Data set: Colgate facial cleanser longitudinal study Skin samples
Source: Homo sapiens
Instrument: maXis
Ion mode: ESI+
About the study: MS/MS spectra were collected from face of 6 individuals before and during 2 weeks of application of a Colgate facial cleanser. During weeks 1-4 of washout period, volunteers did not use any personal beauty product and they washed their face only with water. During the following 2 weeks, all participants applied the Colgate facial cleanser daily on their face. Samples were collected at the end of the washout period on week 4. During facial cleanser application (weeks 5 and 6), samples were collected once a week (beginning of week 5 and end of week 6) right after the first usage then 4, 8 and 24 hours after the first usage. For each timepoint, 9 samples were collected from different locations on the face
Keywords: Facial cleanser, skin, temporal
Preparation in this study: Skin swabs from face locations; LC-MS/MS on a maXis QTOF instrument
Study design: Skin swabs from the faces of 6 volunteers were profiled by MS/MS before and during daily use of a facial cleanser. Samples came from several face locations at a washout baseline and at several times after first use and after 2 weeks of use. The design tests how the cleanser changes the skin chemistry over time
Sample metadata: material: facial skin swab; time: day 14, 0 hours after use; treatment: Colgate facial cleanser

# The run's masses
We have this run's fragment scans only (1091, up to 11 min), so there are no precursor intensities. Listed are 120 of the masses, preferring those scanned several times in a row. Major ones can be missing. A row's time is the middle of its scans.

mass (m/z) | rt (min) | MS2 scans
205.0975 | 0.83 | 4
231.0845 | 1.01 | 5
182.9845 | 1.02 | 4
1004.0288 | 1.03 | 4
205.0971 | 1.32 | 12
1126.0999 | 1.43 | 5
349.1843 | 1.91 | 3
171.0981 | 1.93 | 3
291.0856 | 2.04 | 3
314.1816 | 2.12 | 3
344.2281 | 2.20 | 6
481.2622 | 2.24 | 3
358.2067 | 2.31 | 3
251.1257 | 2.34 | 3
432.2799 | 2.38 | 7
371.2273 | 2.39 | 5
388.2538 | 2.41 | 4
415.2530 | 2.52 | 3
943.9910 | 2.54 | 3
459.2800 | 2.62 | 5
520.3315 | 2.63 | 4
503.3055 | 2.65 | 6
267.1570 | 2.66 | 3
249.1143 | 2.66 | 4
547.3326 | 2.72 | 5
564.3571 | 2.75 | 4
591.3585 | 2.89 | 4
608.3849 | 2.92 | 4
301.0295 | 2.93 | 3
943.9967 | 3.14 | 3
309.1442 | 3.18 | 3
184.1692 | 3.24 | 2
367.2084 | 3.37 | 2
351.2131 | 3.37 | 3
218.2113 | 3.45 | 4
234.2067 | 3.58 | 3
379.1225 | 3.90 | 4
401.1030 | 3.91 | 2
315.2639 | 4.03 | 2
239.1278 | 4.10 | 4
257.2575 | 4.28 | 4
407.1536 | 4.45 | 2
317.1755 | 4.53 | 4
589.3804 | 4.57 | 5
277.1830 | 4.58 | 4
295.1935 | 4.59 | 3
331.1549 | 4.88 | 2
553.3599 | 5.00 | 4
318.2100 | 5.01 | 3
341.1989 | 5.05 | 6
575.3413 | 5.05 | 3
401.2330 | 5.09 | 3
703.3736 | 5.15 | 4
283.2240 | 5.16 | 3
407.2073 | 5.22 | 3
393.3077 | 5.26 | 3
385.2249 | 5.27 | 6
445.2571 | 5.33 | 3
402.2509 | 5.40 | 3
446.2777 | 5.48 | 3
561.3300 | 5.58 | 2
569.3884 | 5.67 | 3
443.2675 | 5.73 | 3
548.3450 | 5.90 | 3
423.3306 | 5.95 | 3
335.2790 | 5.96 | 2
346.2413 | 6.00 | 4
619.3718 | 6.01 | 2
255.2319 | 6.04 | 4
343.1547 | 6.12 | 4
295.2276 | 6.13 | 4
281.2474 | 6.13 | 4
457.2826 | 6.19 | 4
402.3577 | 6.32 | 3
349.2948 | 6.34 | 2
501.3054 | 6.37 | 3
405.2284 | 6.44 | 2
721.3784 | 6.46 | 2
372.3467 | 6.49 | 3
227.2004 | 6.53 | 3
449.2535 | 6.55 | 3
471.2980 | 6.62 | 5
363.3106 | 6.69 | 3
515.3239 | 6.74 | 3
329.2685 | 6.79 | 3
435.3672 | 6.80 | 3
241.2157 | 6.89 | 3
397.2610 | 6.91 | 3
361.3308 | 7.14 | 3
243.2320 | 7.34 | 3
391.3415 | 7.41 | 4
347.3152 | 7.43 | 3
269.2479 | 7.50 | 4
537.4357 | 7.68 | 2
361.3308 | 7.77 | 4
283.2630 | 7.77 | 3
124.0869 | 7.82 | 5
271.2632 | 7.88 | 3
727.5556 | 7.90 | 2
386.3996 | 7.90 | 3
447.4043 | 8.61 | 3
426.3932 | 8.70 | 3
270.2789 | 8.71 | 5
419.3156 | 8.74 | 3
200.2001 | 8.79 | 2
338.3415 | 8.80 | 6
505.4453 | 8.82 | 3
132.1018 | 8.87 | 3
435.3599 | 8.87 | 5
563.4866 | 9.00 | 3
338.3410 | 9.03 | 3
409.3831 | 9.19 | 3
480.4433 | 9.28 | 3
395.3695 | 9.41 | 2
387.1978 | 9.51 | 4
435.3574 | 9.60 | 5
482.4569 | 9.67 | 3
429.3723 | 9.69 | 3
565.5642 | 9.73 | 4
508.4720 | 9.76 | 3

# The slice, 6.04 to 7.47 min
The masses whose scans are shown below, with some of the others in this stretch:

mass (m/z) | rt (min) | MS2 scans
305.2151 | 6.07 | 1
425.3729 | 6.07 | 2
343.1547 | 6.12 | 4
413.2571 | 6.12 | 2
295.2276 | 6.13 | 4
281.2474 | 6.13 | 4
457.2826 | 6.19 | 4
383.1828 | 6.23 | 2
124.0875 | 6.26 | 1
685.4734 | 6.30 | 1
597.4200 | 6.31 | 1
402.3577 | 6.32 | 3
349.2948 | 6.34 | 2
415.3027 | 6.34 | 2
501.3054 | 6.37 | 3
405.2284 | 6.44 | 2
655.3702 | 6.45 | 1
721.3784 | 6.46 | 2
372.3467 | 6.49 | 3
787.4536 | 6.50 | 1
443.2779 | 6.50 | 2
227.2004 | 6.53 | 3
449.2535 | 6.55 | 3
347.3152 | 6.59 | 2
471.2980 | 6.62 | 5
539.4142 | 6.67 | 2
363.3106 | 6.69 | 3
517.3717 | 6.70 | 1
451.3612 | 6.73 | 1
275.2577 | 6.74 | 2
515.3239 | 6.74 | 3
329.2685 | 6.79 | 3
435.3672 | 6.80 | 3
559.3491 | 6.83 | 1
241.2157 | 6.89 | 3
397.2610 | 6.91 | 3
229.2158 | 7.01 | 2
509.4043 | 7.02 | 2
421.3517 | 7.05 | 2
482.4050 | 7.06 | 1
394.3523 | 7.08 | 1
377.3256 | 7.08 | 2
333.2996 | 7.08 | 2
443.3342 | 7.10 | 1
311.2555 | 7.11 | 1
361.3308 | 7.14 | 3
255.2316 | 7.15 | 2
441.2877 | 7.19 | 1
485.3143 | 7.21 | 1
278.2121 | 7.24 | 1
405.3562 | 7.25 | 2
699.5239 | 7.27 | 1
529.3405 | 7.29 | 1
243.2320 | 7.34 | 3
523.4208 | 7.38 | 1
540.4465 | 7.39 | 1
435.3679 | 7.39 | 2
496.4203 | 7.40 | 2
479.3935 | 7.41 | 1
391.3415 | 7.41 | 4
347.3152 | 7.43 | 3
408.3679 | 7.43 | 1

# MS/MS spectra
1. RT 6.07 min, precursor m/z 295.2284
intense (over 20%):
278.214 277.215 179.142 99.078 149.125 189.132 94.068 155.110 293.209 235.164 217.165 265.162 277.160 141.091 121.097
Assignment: Best ion formula, uncertain: C18H31O3+.

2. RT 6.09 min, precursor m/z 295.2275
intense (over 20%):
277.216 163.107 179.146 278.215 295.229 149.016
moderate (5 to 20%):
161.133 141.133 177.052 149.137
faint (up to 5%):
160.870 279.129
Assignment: Composition C18H31O3+; not identified further.

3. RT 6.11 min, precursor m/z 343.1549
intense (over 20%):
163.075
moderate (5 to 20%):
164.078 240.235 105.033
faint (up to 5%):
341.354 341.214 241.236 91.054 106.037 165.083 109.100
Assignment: [M+H]+ of C20H22O5; a weak lead is Di(propylene glycol) dibenzoate, CC(COCC(C)OC(=O)c1ccccc1)OC(=O)c1ccccc1 or something close to it. This scan alone may not settle the call.
Fragment ions:
- 163.075 C10H11O2+
- 105.033 C7H5O+
Candidates for C20H22O5 [M+H]+, with the chance of each:
- 42% Di(propylene glycol) dibenzoate, CC(COCC(C)OC(=O)c1ccccc1)OC(=O)c1ccccc1
- 5% 3-(3-benzoyloxypropoxy)propyl benzoate, O=C(OCCCOCCCOC(=O)c1ccccc1)c1ccccc1
- 4% 2-(2-benzoyloxypropoxy)propyl benzoate, CC(COC(=O)c1ccccc1)OCC(C)OC(=O)c1ccccc1
- 49% something else

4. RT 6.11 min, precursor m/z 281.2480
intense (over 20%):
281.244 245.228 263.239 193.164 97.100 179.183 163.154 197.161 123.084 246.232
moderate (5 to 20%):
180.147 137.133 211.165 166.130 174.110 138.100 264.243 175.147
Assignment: Precursor loses 2 H2O to 245.228. Fragments with one fitting formula: 137.133 C10H17+, 97.100 C7H13+.

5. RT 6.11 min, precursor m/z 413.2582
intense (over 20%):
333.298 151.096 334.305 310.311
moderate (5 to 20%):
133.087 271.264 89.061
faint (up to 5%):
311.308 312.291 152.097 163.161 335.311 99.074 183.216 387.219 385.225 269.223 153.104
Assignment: [M+H]+ of C19H40O7S; a weak lead is 2-[2-(2-tridecoxyethoxy)ethoxy]ethyl hydrogen sulfate, CCCCCCCCCCCCCOCCOCCOCCOS(=O)(=O)O or something close to it. This scan alone may not settle the call.
Fragment ions:
- 333.298 C19H41O4+
- 271.264 C17H35O2+
- 151.096 C6H15O4+

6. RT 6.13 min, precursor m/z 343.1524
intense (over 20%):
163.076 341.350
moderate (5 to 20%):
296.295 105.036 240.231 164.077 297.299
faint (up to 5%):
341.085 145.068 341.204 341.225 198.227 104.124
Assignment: Di(propylene glycol) dibenzoate, CC(COCC(C)OC(=O)c1ccccc1)OC(=O)c1ccccc1 or a close isomer (C20H22O5, [M+H]+). Likely class: Benzene and substituted derivatives.
Fragment ions:
- 163.076 C10H11O2+
Candidates for C20H22O5 [M+H]+, with the chance of each:
- 44% Di(propylene glycol) dibenzoate, CC(COCC(C)OC(=O)c1ccccc1)OC(=O)c1ccccc1
- 17% 2-(2-benzoyloxypropoxy)propyl benzoate, CC(COC(=O)c1ccccc1)OCC(C)OC(=O)c1ccccc1
- 10% 2-(1-benzoyloxypropan-2-yloxy)propyl benzoate, CC(COC(=O)c1ccccc1)OC(C)COC(=O)c1ccccc1
- 7% 3-(3-benzoyloxypropoxy)propyl benzoate, O=C(OCCCOCCCOC(=O)c1ccccc1)c1ccccc1
- 22% something else

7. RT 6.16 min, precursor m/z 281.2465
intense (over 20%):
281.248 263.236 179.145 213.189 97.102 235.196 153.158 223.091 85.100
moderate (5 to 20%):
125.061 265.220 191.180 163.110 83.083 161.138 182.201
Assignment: Ion C18H33O2+, likely [M+H]+ of C18H32O2; structure open.

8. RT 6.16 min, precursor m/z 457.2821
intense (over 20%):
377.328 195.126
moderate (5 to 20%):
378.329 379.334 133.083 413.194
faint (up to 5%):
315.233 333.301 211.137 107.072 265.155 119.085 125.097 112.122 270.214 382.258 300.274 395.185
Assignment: [M+H]+ of C21H44O8S; a weak lead is CCCCCCCCCCCCCOCCOCCOCCOCCOS(=O)(=O)O or something close to it. This scan alone may not settle the call.
Fragment ions:
- 377.328 C21H45O5+
- 333.301 C19H41O4+
- 315.233 C18H35O2S+

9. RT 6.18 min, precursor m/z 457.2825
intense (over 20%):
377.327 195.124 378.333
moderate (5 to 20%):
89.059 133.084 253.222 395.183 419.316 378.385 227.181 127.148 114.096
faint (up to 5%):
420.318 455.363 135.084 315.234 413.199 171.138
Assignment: [M+H]+ of C21H44O8S; a weak lead is CCCCCCCCCCCCCOCCOCCOCCOCCOS(=O)(=O)O or something close to it. Likely class: Organic sulfuric acids and derivatives.
Fragment ions:
- 377.327 C21H45O5+
- 315.234 C18H35O2S+
- 227.181 C14H27S+
- 195.124 C8H19O5+
- 171.138 C10H19O2+
- 135.084 C6H15OS+
- 133.084 C6H13O3+
- 127.148 C9H19+
- 89.059 C4H9O2+

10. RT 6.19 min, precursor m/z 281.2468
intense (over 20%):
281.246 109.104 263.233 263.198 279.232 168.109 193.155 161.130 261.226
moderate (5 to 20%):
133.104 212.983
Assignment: Composition C18H33O2+; not identified further. This scan alone may not settle the call.

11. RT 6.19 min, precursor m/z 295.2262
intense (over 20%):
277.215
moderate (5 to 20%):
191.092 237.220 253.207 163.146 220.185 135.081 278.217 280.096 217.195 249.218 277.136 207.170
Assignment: Ion C18H31O3+, likely [M+H]+ of C18H30O3; structure open.
Fragment ions:
- 277.215 C18H29O2+
- 237.220 C16H29O+
- 217.195 C16H25+
- 135.081 C9H11O+

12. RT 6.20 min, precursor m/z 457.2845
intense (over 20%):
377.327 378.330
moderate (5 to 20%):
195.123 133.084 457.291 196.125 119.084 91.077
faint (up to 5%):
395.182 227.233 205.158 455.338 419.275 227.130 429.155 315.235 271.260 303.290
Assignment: [M+H]+ of C21H44O8S; a weak lead is CCCCCCCCCCCCCOCCOCCOCCOCCOS(=O)(=O)O or something close to it. Likely class: Organic sulfuric acids and derivatives.
Fragment ions:
- 377.327 C21H45O5+
- 195.123 C8H19O5+
- 133.084 C6H13O3+

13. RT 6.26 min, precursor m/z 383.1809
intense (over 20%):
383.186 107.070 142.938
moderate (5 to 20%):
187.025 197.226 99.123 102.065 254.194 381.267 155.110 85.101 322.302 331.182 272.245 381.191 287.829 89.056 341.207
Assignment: Best ion formula, uncertain: C21H28NaO5+. This scan alone may not settle the call.

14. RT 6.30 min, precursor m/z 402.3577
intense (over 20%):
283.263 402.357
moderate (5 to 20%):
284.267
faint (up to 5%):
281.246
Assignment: Composition C23H48NO4+; not identified further.
Fragment ions:
- 402.357 C23H48NO4+ (precursor)
- 283.263 C18H35O2+

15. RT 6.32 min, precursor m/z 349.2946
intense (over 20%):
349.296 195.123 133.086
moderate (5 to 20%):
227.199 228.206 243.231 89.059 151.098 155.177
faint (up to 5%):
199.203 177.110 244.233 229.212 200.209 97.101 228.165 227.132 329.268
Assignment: Ion C19H41O5+, likely [M+H]+ of C19H40O5; structure open. Likely class: Organooxygen compounds.
Fragment ions:
- 349.296 C19H41O5+ (precursor)
- 243.231 C15H31O2+
- 195.123 C8H19O5+
- 151.098 C6H15O4+
- 97.101 C7H13+
Candidates for C19H40O5 [M+H]+, with the chance of each:
- 7% 2-[2-[2-(2-undecoxyethoxy)ethoxy]ethoxy]ethanol, CCCCCCCCCCCOCCOCCOCCOCCO
- 6% 2-[2-[2-(2-undecan-2-yloxyethoxy)ethoxy]ethoxy]ethanol, CCCCCCCCCC(C)OCCOCCOCCOCCO
- 87% something else

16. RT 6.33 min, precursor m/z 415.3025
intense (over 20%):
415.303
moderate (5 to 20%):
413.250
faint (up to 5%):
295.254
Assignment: Best ion formula, uncertain: C21H44NaO6+. This ion alone may not settle the call.

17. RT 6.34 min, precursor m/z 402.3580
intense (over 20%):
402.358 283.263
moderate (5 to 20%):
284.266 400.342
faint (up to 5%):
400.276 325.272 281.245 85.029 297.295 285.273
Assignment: [M]+ of C23H48NO4; a weak lead is 2-hexadecanoyloxyethyl-bis(2-hydroxyethyl)-methylazanium, CCCCCCCCCCCCCCCC(=O)OCC[N+](C)(CCO)CCO or something close to it. This scan alone may not settle the call.
Fragment ions:
- 402.358 C23H48NO4+ (precursor)
- 283.263 C18H35O2+

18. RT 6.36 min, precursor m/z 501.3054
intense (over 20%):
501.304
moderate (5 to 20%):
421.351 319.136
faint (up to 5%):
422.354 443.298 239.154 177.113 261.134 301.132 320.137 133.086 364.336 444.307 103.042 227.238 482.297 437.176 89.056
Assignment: Composition C24H46NaO9+; not identified further. This scan alone may not settle the call.

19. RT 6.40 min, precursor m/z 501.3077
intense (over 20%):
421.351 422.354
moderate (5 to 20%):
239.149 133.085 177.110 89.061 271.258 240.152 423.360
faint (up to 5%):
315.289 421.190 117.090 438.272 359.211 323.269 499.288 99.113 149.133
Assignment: [M+H]+ of C23H48O9S; a weak lead is CCCCCCCCCCCCCOCCOCCOCCOCCOCCOS(=O)(=O)O or something close to it. Likely class: Organic sulfuric acids and derivatives.
Fragment ions:
- 421.351 C23H49O6+
- 315.289 C19H39O3+
- 239.149 C10H23O6+
- 133.085 C6H13O3+
- 89.061 C4H9O2+

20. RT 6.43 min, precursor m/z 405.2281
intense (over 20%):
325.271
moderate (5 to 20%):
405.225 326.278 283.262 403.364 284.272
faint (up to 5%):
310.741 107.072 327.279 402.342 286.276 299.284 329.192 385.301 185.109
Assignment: [M+Na]+ of C18H38O6S; a weak lead is 2-(2-tetradecoxyethoxy)ethyl hydrogen sulfate, CCCCCCCCCCCCCCOCCOCCOS(=O)(=O)O or something close to it. Likely class: Organic sulfuric acids and derivatives. This scan alone may not settle the call.
Fragment ions:
- 405.225 C18H38NaO6S+ (precursor)
- 325.271 C18H38NaO3+
Candidates for C18H38O6S [M+Na]+, with the chance of each:
- 35% 2-(2-tetradecoxyethoxy)ethyl hydrogen sulfate, CCCCCCCCCCCCCCOCCOCCOS(=O)(=O)O
- 65% something else

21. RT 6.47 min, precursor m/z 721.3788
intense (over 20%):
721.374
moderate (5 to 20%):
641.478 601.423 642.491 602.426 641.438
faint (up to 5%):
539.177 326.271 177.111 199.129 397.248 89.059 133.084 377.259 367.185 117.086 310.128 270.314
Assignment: Fragments with one fitting formula: 89.059 C4H9O2+. Possible markers: 89.059 (polyethylene glycol unit).

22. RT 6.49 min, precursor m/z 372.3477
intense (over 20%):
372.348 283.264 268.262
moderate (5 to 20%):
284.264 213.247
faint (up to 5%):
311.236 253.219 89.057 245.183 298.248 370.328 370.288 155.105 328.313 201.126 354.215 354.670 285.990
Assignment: Best ion formula, uncertain: C22H46NO3+. This scan alone may not settle the call.
Fragment ions:
- 372.348 C22H46NO3+ (precursor)
- 283.264 C18H35O2+
- 268.262 C17H34NO+

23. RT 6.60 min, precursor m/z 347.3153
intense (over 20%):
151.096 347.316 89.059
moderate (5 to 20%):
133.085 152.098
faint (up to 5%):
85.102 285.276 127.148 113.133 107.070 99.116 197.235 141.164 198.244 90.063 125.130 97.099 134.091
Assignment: Composition C20H43O4+; not identified further. Likely class: Organooxygen compounds.
Fragment ions:
- 347.316 C20H43O4+ (precursor)
- 151.096 C6H15O4+

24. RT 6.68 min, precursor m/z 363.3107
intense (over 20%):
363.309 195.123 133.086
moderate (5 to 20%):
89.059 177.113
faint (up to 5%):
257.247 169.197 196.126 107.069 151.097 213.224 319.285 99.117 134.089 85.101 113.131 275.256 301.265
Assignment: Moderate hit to 3,6,9,12-Tetraoxatetracosan-1-ol, CCCCCCCCCCCCOCCOCCOCCOCCO; C20H42O5 as [M+H]+. The formula is firmer than the structure. Chain isomers are possible.
Fragment ions:
- 363.309 C20H43O5+ (precursor)
- 319.285 C18H39O4+
- 275.256 C16H35O3+
- 257.247 C16H33O2+
- 195.123 C8H19O5+
- 151.097 C6H15O4+

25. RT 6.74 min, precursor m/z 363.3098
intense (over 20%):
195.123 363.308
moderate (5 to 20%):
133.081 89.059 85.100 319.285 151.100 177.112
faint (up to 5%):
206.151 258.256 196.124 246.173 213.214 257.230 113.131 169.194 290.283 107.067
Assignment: Level 3: C20H42O5 | [M+H]+ | 3,6,9,12-Tetraoxatetracosan-1-ol or isomer | CCCCCCCCCCCCOCCOCCOCCOCCO Chain, branch and double-bond positions are not determined.
Fragment ions:
- 363.308 C20H43O5+ (precursor)
- 319.285 C18H39O4+
- 195.123 C8H19O5+
- 169.194 C12H25+

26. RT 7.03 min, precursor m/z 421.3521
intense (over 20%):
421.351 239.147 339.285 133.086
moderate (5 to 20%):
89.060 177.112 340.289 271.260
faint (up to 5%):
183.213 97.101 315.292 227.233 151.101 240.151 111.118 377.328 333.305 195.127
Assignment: Ion C23H49O6+, likely [M+H]+ of C23H48O6; structure open. Likely class: Organooxygen compounds.
Fragment ions:
- 421.351 C23H49O6+ (precursor)
- 377.328 C21H45O5+
- 271.260 C17H35O2+
- 239.147 C10H23O6+
- 111.118 C8H15+
- 97.101 C7H13+
Candidates for C23H48O6 [M+H]+, with the chance of each:
- 10% 2-[2-[2-[2-(2-tridecoxyethoxy)ethoxy]ethoxy]ethoxy]ethanol, CCCCCCCCCCCCCOCCOCCOCCOCCOCCO
- 4% CC(C)CCCCCCCCCCOCCOCCOCCOCCOCCO
- 86% something else

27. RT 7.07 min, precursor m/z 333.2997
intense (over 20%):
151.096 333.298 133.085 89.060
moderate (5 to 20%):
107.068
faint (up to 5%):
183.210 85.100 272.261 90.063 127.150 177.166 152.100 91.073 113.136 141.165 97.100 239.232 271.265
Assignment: Ion C19H41O4+, likely [M+H]+ of C19H40O4; structure open. Likely class: Organooxygen compounds.
Fragment ions:
- 333.298 C19H41O4+ (precursor)
- 183.210 C13H27+
- 151.096 C6H15O4+
- 85.100 C6H13+
Candidates for C19H40O4 [M+H]+, with the chance of each:
- 48% 2-[2-(2-tridecoxyethoxy)ethoxy]ethanol, CCCCCCCCCCCCCOCCOCCOCCO
- 8% 2-[2-[2-(11-methyldodecoxy)ethoxy]ethoxy]ethanol, CC(C)CCCCCCCCCCOCCOCCOCCO
- 44% something else

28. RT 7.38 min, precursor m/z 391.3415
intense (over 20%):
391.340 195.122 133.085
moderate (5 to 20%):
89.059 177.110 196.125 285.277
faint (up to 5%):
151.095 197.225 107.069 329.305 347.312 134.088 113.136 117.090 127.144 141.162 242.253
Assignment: Ion C22H47O5+, likely [M+H]+ of C22H46O5; structure open. Likely class: Organooxygen compounds.
Fragment ions:
- 391.340 C22H47O5+ (precursor)
- 285.277 C18H37O2+
- 197.225 C14H29+
- 195.122 C8H19O5+
- 151.095 C6H15O4+
Candidates for C22H46O5 [M+H]+, with the chance of each:
- 48% 2-[2-[2-(2-tetradecoxyethoxy)ethoxy]ethoxy]ethanol, CCCCCCCCCCCCCCOCCOCCOCCOCCO
- 52% something else

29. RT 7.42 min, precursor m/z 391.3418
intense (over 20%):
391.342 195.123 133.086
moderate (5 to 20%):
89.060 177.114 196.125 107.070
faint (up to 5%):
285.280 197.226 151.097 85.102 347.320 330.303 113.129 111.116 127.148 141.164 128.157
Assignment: Ion C22H47O5+, likely [M+H]+ of C22H46O5; structure open. Likely class: Organooxygen compounds.
Fragment ions:
- 391.342 C22H47O5+ (precursor)
- 285.280 C18H37O2+
- 197.226 C14H29+
- 195.123 C8H19O5+
- 151.097 C6H15O4+
- 107.070 C4H11O3+
Candidates for C22H46O5 [M+H]+, with the chance of each:
- 48% 2-[2-[2-(2-tetradecoxyethoxy)ethoxy]ethoxy]ethanol, CCCCCCCCCCCCCCOCCOCCOCCOCCO
- 52% something else

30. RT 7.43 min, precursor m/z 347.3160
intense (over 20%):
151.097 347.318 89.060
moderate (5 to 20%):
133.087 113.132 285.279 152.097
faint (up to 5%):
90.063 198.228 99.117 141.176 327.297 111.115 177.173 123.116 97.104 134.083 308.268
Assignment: Composition C20H43O4+; not identified further. Likely class: Organooxygen compounds.
Fragment ions:
- 347.318 C20H43O4+ (precursor)
- 285.279 C18H37O2+
- 151.097 C6H15O4+
- 113.132 C8H17+

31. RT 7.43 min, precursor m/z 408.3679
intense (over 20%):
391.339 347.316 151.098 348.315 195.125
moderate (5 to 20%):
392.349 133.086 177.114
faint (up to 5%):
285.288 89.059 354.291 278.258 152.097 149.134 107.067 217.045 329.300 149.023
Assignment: Appears at about the same time as scan 28, and the two masses fit one molecule, C22H46O5, as [M+H]+ there and [M+NH4]+ here. [M+NH4]+ of C22H46O5; a weak lead is 2-[2-[2-(2-tetradecoxyethoxy)ethoxy]ethoxy]ethanol, CCCCCCCCCCCCCCOCCOCCOCCOCCO or something close to it. Likely class: Organooxygen compounds.
Fragment ions:
- 391.339 C22H47O5+
- 347.316 C20H43O4+

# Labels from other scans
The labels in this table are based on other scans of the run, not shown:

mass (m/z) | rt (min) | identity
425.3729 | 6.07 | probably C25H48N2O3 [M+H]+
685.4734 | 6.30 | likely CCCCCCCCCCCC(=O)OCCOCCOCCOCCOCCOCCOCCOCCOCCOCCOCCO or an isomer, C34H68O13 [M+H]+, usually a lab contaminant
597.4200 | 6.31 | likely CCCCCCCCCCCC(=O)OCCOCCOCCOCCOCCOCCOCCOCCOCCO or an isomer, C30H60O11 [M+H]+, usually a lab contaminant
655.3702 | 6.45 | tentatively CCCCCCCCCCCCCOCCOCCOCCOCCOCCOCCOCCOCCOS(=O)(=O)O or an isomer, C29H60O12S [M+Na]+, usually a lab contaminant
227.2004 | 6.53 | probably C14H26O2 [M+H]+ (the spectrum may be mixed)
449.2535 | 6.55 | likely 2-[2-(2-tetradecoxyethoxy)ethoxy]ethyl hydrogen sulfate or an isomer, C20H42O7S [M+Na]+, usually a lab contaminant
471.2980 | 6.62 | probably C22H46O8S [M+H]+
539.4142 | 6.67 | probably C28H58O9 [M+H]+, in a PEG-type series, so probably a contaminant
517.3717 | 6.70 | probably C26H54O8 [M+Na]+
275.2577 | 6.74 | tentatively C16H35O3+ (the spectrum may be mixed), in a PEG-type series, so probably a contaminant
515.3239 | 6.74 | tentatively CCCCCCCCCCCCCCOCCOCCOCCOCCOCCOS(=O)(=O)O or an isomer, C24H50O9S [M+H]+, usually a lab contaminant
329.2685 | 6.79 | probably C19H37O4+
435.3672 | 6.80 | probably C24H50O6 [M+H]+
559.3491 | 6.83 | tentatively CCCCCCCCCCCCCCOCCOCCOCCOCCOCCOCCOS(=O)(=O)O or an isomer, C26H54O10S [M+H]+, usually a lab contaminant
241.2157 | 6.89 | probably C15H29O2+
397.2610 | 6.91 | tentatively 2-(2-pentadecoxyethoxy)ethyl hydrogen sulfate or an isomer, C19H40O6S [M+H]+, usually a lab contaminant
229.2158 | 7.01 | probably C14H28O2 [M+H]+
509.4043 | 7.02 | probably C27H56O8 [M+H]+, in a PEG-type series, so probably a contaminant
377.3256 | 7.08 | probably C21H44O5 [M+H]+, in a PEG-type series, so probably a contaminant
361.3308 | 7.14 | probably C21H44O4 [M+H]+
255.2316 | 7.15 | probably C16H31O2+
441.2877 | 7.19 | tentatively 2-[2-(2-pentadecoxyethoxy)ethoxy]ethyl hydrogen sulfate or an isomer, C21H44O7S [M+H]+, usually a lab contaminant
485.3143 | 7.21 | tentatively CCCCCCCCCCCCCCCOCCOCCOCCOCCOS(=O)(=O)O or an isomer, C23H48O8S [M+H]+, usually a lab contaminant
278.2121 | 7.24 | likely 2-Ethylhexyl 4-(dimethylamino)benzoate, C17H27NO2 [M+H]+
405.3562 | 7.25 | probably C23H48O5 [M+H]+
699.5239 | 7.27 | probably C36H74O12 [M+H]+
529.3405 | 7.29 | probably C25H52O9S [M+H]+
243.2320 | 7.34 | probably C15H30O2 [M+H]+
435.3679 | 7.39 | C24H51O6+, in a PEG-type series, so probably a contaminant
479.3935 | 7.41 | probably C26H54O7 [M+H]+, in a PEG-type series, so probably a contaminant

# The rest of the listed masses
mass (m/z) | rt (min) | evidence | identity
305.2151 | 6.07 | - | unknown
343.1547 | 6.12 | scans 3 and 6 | Di(propylene glycol) dibenzoate or an isomer, C20H22O5 [M+H]+, usually a lab contaminant
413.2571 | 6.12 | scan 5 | tentatively 2-[2-(2-tridecoxyethoxy)ethoxy]ethyl hydrogen sulfate or an isomer, C19H40O7S [M+H]+, usually a lab contaminant
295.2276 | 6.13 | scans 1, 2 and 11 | probably C18H30O3 [M+H]+
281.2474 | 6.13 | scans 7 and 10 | probably C18H32O2 [M+H]+
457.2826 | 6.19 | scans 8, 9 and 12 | tentatively CCCCCCCCCCCCCOCCOCCOCCOCCOS(=O)(=O)O or an isomer, C21H44O8S [M+H]+, usually a lab contaminant
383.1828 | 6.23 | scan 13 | tentatively C21H28NaO5+
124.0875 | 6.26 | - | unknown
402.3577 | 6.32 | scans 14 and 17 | tentatively 2-hexadecanoyloxyethyl-bis(2-hydroxyethyl)-methylazanium or an isomer, C23H48NO4 [M]+, usually a lab contaminant
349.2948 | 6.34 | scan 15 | probably C19H40O5 [M+H]+
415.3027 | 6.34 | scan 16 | tentatively C21H44NaO6+
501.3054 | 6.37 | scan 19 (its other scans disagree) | tentatively CCCCCCCCCCCCCOCCOCCOCCOCCOCCOS(=O)(=O)O or an isomer, C23H48O9S [M+H]+, usually a lab contaminant
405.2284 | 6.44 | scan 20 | tentatively 2-(2-tetradecoxyethoxy)ethyl hydrogen sulfate or an isomer, C18H38O6S [M+Na]+, usually a lab contaminant
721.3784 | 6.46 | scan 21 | unknown
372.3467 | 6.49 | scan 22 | tentatively C22H46NO3+
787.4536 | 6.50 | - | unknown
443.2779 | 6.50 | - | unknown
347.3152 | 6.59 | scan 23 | C20H43O4+
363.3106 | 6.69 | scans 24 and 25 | tentatively 3,6,9,12-Tetraoxatetracosan-1-ol or an isomer, C20H42O5 [M+H]+, usually a lab contaminant
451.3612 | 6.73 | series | probably a PEG-type polymer or detergent, one of a series with steps of C2H4O
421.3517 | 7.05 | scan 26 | probably C23H48O6 [M+H]+, in a PEG-type series, so probably a contaminant
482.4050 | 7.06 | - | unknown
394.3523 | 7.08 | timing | probably [M+NH4]+ of the molecule that gives 377.3256 (C21H44O5), in a PEG-type series, so probably a contaminant
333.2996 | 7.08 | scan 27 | probably C19H40O4 [M+H]+, in a PEG-type series, so probably a contaminant
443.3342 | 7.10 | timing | probably [M+Na]+ of the molecule that gives 421.3517 (C23H48O6), in a PEG-type series, so probably a contaminant
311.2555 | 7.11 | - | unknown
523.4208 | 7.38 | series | probably a PEG-type polymer or detergent, one of a series with steps of C2H4O
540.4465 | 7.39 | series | probably a PEG-type polymer or detergent, one of a series with steps of C2H4O
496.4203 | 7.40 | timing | probably [M+NH4]+ of the molecule that gives 479.3935 (C26H54O7), in a PEG-type series, so probably a contaminant
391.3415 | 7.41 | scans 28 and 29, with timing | probably [M+H]+ of the molecule that gives 408.3679 (C22H46O5), usually a lab contaminant
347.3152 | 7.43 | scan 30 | C20H43O4+, in a PEG-type series, so probably a contaminant
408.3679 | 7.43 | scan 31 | tentatively 2-[2-[2-(2-tetradecoxyethoxy)ethoxy]ethoxy]ethanol or an isomer, C22H46O5 [M+NH4]+, usually a lab contaminant

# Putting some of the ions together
- At 7.05 min, 2 masses probably come from one molecule, C23H48O6, in a PEG-type series, so probably a contaminant: 421.3517 [M+H]+ and 443.3342 [M+Na]+.
- At 7.08 min, 2 masses probably come from one molecule, C21H44O5, in a PEG-type series, so probably a contaminant: 377.3256 [M+H]+ and 394.3523 [M+NH4]+.
- At 7.41 min, 2 masses probably come from one molecule, C26H54O7, in a PEG-type series, so probably a contaminant: 479.3935 [M+H]+ and 496.4203 [M+NH4]+.
- At 7.43 min, 2 masses probably come from one molecule, tentatively 2-[2-[2-(2-tetradecoxyethoxy)ethoxy]ethoxy]ethanol or an isomer (C22H46O5), usually a lab contaminant: 408.3679 [M+NH4]+ and 391.3415 [M+H]+.